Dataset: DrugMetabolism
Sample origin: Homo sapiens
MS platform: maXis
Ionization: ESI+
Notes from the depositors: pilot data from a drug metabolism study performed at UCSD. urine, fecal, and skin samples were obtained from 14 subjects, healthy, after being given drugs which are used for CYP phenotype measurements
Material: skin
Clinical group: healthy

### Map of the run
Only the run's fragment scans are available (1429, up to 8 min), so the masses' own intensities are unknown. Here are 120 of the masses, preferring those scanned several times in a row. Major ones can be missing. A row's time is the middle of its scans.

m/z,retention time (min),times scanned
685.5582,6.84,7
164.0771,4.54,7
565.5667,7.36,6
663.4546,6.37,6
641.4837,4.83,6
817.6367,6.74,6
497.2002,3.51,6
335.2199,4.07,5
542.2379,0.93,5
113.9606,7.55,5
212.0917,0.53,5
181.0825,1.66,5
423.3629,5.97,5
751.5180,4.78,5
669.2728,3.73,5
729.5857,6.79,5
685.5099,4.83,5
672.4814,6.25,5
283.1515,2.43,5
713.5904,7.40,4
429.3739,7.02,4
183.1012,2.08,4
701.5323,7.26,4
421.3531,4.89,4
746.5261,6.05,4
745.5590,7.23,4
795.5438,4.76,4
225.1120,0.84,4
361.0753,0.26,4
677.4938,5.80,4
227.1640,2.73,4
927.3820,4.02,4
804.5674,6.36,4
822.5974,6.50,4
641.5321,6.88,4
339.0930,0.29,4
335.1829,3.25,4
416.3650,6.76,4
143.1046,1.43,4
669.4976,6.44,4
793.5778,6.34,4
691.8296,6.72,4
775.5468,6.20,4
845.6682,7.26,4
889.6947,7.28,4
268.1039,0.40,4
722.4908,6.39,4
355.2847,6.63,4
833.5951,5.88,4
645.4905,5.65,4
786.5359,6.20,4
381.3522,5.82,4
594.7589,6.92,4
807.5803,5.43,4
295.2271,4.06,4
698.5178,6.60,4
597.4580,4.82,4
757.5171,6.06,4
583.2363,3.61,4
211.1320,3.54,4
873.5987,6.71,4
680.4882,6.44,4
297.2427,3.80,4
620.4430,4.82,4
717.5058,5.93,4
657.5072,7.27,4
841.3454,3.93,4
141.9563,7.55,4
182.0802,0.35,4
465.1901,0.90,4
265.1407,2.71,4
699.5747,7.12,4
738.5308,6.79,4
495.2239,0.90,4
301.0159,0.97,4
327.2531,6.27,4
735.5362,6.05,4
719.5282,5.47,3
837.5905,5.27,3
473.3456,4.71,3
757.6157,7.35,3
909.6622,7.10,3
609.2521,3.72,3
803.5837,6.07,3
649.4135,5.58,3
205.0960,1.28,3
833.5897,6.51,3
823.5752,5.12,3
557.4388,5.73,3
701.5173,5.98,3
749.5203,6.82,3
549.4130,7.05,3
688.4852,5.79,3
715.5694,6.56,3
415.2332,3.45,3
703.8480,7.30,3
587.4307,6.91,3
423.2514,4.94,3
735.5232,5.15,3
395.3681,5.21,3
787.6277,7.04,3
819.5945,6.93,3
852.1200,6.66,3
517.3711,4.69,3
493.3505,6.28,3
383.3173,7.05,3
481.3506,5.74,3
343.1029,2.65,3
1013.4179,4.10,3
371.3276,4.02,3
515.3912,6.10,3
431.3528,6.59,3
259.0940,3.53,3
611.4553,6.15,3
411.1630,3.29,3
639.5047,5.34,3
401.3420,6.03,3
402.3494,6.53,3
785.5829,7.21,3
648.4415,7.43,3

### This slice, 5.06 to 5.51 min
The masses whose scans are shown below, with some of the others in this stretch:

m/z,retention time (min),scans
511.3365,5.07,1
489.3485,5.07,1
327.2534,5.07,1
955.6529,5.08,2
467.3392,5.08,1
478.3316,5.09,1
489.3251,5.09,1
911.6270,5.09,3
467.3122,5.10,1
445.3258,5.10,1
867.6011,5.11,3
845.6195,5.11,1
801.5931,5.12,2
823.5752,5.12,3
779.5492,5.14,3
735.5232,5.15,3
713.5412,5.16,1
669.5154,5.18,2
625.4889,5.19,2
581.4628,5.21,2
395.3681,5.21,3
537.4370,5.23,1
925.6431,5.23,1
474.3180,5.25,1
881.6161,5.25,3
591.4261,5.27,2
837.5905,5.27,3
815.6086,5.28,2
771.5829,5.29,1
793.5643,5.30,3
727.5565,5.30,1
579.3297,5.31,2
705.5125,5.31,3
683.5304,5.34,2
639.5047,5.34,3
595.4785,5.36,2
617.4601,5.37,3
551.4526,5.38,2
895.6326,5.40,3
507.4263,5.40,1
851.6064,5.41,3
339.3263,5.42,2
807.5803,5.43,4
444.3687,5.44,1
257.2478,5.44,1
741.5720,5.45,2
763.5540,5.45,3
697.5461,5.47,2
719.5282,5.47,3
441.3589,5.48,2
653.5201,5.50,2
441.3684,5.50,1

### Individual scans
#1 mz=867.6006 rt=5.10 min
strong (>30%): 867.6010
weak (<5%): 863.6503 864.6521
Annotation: Ion formula probably C43H88NaO15+. This ion alone may not settle the call.

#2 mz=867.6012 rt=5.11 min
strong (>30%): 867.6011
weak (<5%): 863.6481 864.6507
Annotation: Ion formula probably C43H88NaO15+. This ion alone may not settle the call.

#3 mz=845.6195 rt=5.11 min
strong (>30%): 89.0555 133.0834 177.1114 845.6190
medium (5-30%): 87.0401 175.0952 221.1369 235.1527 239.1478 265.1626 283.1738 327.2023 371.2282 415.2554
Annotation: Ion formula probably C43H89O15+.
Annotated peaks: 175.0952 C8H15O4+; 177.1114 C8H17O4+; 221.1369 C10H21O5+; 235.1527 C11H23O5+; 239.1478 C10H23O6+; 265.1626 C12H25O6+; 283.1738 C12H27O7+; 327.2023 C14H31O8+; 371.2282 C16H35O9+; 415.2554 C18H39O10+; 845.6190 C43H89O15+ precursor

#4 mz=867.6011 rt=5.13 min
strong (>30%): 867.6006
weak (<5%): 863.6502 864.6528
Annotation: Ion formula probably C43H88NaO15+. This ion alone may not settle the call.

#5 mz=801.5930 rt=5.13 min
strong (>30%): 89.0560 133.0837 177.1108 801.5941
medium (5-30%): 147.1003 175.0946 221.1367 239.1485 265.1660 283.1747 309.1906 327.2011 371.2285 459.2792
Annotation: Ion formula probably C41H85O14+.
Annotated peaks: 147.1003 C7H15O3+; 175.0946 C8H15O4+; 177.1108 C8H17O4+; 221.1367 C10H21O5+; 239.1485 C10H23O6+; 265.1660 C12H25O6+; 283.1747 C12H27O7+; 309.1906 C14H29O7+; 327.2011 C14H31O8+; 371.2285 C16H35O9+; 459.2792 C20H43O11+; 801.5941 C41H85O14+ precursor
Structure candidates for C41H84O14 [M+H]+, most likely first: CCCCCCCCCCCCCCCOCCOCCOCCOCCOCCOCCOCCOCCOCCOCCOCCOCCOCCO, p=10%; CCCCCCCCCCCCOCC(C)OCC(C)OCC(C)OCCOCCOCCOCCOCCOCCOCCOCCOCCOCCO (in silico), p=4%; none of these, p=86%

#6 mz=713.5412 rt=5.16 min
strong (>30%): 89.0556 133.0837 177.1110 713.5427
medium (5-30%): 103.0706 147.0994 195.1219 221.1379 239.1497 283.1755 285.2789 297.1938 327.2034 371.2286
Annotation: Ion formula probably C37H77O12+.
Annotated peaks: 147.0994 C7H15O3+; 177.1110 C8H17O4+; 195.1219 C8H19O5+; 221.1379 C10H21O5+; 239.1497 C10H23O6+; 283.1755 C12H27O7+; 285.2789 C18H37O2+; 327.2034 C14H31O8+; 371.2286 C16H35O9+; 713.5427 C37H77O12+ precursor

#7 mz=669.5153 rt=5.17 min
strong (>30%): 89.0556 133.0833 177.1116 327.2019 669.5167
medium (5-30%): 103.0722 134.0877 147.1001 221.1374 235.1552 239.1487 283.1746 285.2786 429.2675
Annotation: Ion formula probably C35H73O11+.
Annotated peaks: 147.1001 C7H15O3+; 177.1116 C8H17O4+; 221.1374 C10H21O5+; 235.1552 C11H23O5+; 239.1487 C10H23O6+; 283.1746 C12H27O7+; 285.2786 C18H37O2+; 327.2019 C14H31O8+; 429.2675 C19H41O10+; 669.5167 C35H73O11+ precursor

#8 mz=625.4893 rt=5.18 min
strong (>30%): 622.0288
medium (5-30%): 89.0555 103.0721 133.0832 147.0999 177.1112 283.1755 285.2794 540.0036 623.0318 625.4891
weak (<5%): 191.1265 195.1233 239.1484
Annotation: Ion formula probably C33H69O10+. Some main peaks are unassigned, so the spectrum may be mixed.

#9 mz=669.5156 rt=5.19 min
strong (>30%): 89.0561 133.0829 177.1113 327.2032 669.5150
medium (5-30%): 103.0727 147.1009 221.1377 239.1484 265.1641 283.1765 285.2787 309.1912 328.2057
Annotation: Ion formula probably C35H73O11+.

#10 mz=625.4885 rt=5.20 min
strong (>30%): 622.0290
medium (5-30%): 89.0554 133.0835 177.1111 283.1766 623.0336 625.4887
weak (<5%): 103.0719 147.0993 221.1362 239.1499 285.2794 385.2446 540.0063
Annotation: Ion formula probably C33H69O10+. Some main peaks are unassigned, so the spectrum may be mixed.

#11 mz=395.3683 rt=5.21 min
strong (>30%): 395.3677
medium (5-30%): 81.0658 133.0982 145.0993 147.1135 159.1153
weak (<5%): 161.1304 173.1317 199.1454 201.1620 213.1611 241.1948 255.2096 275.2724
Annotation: Ion formula probably C29H47+. Likely class: Steroids and steroid derivatives.
Annotated peaks: 145.0993 C11H13+; 159.1153 C12H15+; 161.1304 C12H17+; 173.1317 C13H17+; 199.1454 C15H19+ (C14H28 lost); 201.1620 C15H21+ (C14H26 lost); 213.1611 C16H21+ (C13H26 lost); 241.1948 C18H25+ (C11H22 lost); 255.2096 C19H27+ (C10H20 lost); 275.2724 C20H35+ (C9H12 lost); 395.3677 C29H47+ precursor
Structure candidates, most likely first: Ikshusterol, CCC(CCC(C)C1CCC2C3C(O)C=C4CC(O)CCC4(C)C3CCC12C)C(C)C as [M+H-2H2O]+, p=19%; Stigmast-4-ene-3,6-diol, CCC(CCC(C)C1CCC2C3CC(O)C4=CC(O)CCC4(C)C3CCC12C)C(C)C as [M+H-2H2O]+, p=4%; CCC(CCC(C)C1CCC2C3C=CC4=CC=CCC4(C)C3CCC12C)C(C)C as [M+H]+, p=4%; none of these, p=73%

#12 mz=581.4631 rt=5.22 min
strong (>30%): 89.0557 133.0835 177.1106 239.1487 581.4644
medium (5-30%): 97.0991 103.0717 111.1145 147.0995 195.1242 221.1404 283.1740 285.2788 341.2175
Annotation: Ion formula probably C31H65O9+.

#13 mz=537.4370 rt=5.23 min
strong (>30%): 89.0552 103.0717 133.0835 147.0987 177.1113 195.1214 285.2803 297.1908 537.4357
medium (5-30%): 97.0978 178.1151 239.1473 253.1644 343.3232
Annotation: Ion formula probably C29H61O8+.

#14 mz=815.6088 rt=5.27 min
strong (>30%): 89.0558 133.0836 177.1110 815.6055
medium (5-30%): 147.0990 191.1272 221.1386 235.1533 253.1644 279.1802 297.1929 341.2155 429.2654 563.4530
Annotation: Ion formula probably C42H87O14+.

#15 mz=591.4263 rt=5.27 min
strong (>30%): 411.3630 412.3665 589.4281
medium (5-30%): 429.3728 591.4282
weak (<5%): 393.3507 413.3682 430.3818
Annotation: C35H59O7+; most likely C35H58O7 as [M+H]+. No structure assigned.

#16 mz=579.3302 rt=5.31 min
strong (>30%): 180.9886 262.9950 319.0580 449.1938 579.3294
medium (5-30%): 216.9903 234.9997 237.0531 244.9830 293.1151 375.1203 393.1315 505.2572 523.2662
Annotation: Ion formula probably C28H52O10P+.
Annotated peaks: 180.9886 C4H6O6P+; 216.9903 C7H6O6P+; 244.9830 C8H6O7P+; 393.1315 C16H26O9P+ (C12H26O lost); 449.1938 C20H34O9P+ (C8H18O lost); 505.2572 C24H42O9P+ (C4H10O lost); 523.2662 C24H44O10P+ (C4H8 lost); 579.3294 C28H52O10P+ precursor

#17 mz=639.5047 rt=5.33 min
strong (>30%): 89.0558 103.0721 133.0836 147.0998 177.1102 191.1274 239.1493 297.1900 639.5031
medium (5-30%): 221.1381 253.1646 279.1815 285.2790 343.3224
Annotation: Ion formula probably C34H71O10+.
Annotated peaks: 147.0998 C7H15O3+; 191.1274 C9H19O4+; 239.1493 C10H23O6+; 253.1646 C11H25O6+; 279.1815 C13H27O6+; 285.2790 C18H37O2+; 297.1900 C13H29O7+; 343.3224 C21H43O3+; 639.5031 C34H71O10+ precursor

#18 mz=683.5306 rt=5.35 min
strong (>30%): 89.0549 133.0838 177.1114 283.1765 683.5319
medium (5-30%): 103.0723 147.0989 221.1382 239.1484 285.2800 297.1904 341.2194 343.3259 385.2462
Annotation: Ion formula probably C36H75O11+.
Annotated peaks: 177.1114 C8H17O4+; 221.1382 C10H21O5+; 239.1484 C10H23O6+; 283.1765 C12H27O7+; 285.2800 C18H37O2+; 297.1904 C13H29O7+; 683.5319 C36H75O11+ precursor

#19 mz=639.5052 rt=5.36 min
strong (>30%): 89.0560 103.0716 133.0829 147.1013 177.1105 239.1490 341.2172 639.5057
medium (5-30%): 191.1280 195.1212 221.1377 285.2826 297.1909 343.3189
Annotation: Ion formula probably C34H71O10+.
Annotated peaks: 147.1013 C7H15O3+; 191.1280 C9H19O4+; 195.1212 C8H19O5+; 239.1490 C10H23O6+; 297.1909 C13H29O7+; 341.2172 C15H33O8+; 343.3189 C21H43O3+; 639.5057 C34H71O10+ precursor

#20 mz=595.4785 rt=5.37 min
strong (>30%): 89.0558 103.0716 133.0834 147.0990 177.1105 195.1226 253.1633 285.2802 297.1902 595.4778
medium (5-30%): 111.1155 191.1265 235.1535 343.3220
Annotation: Ion formula probably C32H67O9+.
Annotated peaks: 111.1155 C8H15+; 191.1265 C9H19O4+; 195.1226 C8H19O5+; 235.1535 C11H23O5+; 253.1633 C11H25O6+; 285.2802 C18H37O2+; 297.1902 C13H29O7+; 343.3220 C21H43O3+; 595.4778 C32H67O9+ precursor

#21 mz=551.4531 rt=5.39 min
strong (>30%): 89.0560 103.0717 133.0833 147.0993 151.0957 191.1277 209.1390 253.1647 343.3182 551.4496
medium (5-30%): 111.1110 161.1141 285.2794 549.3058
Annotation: C30H63O8+; most likely C30H62O8 as [M+H]+. No structure assigned.

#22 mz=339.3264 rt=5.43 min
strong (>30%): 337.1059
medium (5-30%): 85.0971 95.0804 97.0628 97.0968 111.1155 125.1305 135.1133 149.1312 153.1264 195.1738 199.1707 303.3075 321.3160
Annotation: Ion formula probably C22H43O2+.

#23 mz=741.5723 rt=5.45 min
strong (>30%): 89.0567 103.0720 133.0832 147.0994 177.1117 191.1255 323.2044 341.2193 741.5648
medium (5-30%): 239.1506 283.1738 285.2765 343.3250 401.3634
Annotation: Ion formula probably C39H81O12+.
Annotated peaks: 147.0994 C7H15O3+; 177.1117 C8H17O4+; 191.1255 C9H19O4+; 283.1738 C12H27O7+; 285.2765 C18H37O2+; 323.2044 C15H31O7+; 401.3634 C24H49O4+; 741.5648 C39H81O12+ precursor

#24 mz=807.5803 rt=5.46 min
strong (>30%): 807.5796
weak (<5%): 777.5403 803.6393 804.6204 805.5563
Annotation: Ion formula probably C46H81NO8P+. The selected precursor is its M+1 isotope peak.

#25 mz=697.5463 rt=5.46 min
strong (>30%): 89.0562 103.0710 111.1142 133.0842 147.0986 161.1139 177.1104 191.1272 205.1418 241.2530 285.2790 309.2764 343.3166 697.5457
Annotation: Ion formula probably C37H77O11+.
Annotated peaks: 191.1272 C9H19O4+; 205.1418 C10H21O4+; 241.2530 C16H33O+; 285.2790 C18H37O2+; 309.2764 C20H37O2+; 343.3166 C21H43O3+; 697.5457 C37H77O11+ precursor
Structure candidates for C37H76O11 [M+H]+, most likely first: CCCCCCCCCCCCOCC(C)OCC(C)OCC(C)OCC(C)OCC(C)OCCOCCOCCOCCOCCO, p=5%; CCCCCCCCCCCCCOCC(C)OCC(C)OCC(C)OCC(C)OCCOCCOCCOCCOCCOCCO, p=4%; CCCCCCCCCCCCCCOCC(C)OCC(C)OCC(C)OCCOCCOCCOCCOCCOCCOCCO, p=3%; CCCCCCCCCCCCCCCCOCCOCCOCCOCCOCCOCCOCCOCCOCCOCCOC, p=3%; CCCCCCCCCCCCCCCCCOCCOCCOCCOCCOCCOCCOCCOCCOCCOCCO, p=3%; none of these, p=82%

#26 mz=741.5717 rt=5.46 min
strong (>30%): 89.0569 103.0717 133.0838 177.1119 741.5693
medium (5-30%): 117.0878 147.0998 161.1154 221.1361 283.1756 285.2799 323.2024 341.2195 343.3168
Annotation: Ion formula probably C39H81O12+.
Annotated peaks: 147.0998 C7H15O3+; 161.1154 C8H17O3+; 177.1119 C8H17O4+; 221.1361 C10H21O5+; 283.1756 C12H27O7+; 285.2799 C18H37O2+; 343.3168 C21H43O3+; 741.5693 C39H81O12+ precursor

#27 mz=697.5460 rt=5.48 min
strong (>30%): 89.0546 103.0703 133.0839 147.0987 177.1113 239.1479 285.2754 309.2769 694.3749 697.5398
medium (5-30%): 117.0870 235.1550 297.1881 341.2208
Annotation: Ion formula probably C37H77O11+.
Annotated peaks: 235.1550 C11H23O5+; 239.1479 C10H23O6+; 285.2754 C18H37O2+; 297.1881 C13H29O7+; 309.2769 C20H37O2+; 697.5398 C37H77O11+ precursor
Structure candidates for C37H76O11 [M+H]+, most likely first: CCCCCCCCCCCCOCC(C)OCC(C)OCC(C)OCC(C)OCC(C)OCCOCCOCCOCCOCCO, p=17%; CCCCCCCCCCCCCCCCCOCCOCCOCCOCCOCCOCCOCCOCCOCCOCCO, p=6%; CCCCCCCCCCCCCOCC(C)OCC(C)OCC(C)OCC(C)OCCOCCOCCOCCOCCOCCO, p=6%; CCCCCCCCCCCCCCOCC(C)OCC(C)OCC(C)OCCOCCOCCOCCOCCOCCOCCO, p=5%; CCCCCCCCCCCCCCCCOCCOCCOCCOCCOCCOCCOCCOCCOCCOCCOC, p=3%; none of these, p=63%

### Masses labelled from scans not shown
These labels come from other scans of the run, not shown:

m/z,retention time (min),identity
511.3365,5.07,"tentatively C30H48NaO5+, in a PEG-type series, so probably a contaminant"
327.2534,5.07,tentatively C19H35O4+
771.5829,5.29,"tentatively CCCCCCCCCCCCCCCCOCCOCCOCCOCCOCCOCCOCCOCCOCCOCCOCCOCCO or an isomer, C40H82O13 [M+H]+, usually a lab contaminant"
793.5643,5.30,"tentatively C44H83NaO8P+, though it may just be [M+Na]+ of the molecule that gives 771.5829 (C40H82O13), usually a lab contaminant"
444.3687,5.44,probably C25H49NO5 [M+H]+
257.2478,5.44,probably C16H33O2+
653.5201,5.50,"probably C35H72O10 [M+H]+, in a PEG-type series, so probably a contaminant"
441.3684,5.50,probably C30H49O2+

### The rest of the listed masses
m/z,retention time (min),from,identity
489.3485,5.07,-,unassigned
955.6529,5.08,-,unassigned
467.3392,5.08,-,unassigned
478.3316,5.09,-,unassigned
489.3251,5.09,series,"likely an ethoxylated polymer, in a series 44.026 Da apart in neutral mass"
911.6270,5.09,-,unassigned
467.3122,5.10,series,"likely an ethoxylated polymer, in a series 44.026 Da apart in neutral mass"
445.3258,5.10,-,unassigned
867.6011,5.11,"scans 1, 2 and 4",tentatively C43H88NaO15+
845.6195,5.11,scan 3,tentatively C43H89O15+
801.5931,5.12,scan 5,tentatively C41H85O14+
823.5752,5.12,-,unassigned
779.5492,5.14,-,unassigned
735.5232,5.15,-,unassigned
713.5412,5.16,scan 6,"tentatively C37H77O12+, in a PEG-type series, so probably a contaminant"
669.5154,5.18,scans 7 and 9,"tentatively C35H73O11+, in a PEG-type series, so probably a contaminant"
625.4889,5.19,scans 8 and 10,"tentatively C33H69O10+ (the spectrum may be mixed), in a PEG-type series, so probably a contaminant"
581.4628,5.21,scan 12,"tentatively C31H65O9+, in a PEG-type series, so probably a contaminant"
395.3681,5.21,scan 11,tentatively C29H47+
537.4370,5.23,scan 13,"tentatively C29H61O8+, in a PEG-type series, so probably a contaminant"
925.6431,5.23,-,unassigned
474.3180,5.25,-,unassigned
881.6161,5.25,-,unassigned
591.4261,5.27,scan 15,probably C35H58O7 [M+H]+
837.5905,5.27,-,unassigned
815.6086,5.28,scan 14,"tentatively C42H87O14+, in a PEG-type series, so probably a contaminant"
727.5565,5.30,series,"likely an ethoxylated polymer, in a series 44.026 Da apart in neutral mass"
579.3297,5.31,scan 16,tentatively C28H52O10P+
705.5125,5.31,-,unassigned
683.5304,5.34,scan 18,"tentatively C36H75O11+, in a PEG-type series, so probably a contaminant"
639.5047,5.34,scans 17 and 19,"tentatively C34H71O10+, in a PEG-type series, so probably a contaminant"
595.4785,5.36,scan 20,"tentatively C32H67O9+, in a PEG-type series, so probably a contaminant"
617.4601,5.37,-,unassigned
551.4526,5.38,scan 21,"probably C30H62O8 [M+H]+, in a PEG-type series, so probably a contaminant"
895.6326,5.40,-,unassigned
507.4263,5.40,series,"likely an ethoxylated polymer, in a series 44.026 Da apart in neutral mass"
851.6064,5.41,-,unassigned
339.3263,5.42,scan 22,tentatively C22H43O2+
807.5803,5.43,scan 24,perhaps an isotope peak of C46H81NO8P+
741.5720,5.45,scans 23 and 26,"tentatively C39H81O12+, in a PEG-type series, so probably a contaminant"
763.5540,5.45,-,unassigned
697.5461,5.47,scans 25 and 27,"tentatively C37H77O11+, in a PEG-type series, so probably a contaminant"
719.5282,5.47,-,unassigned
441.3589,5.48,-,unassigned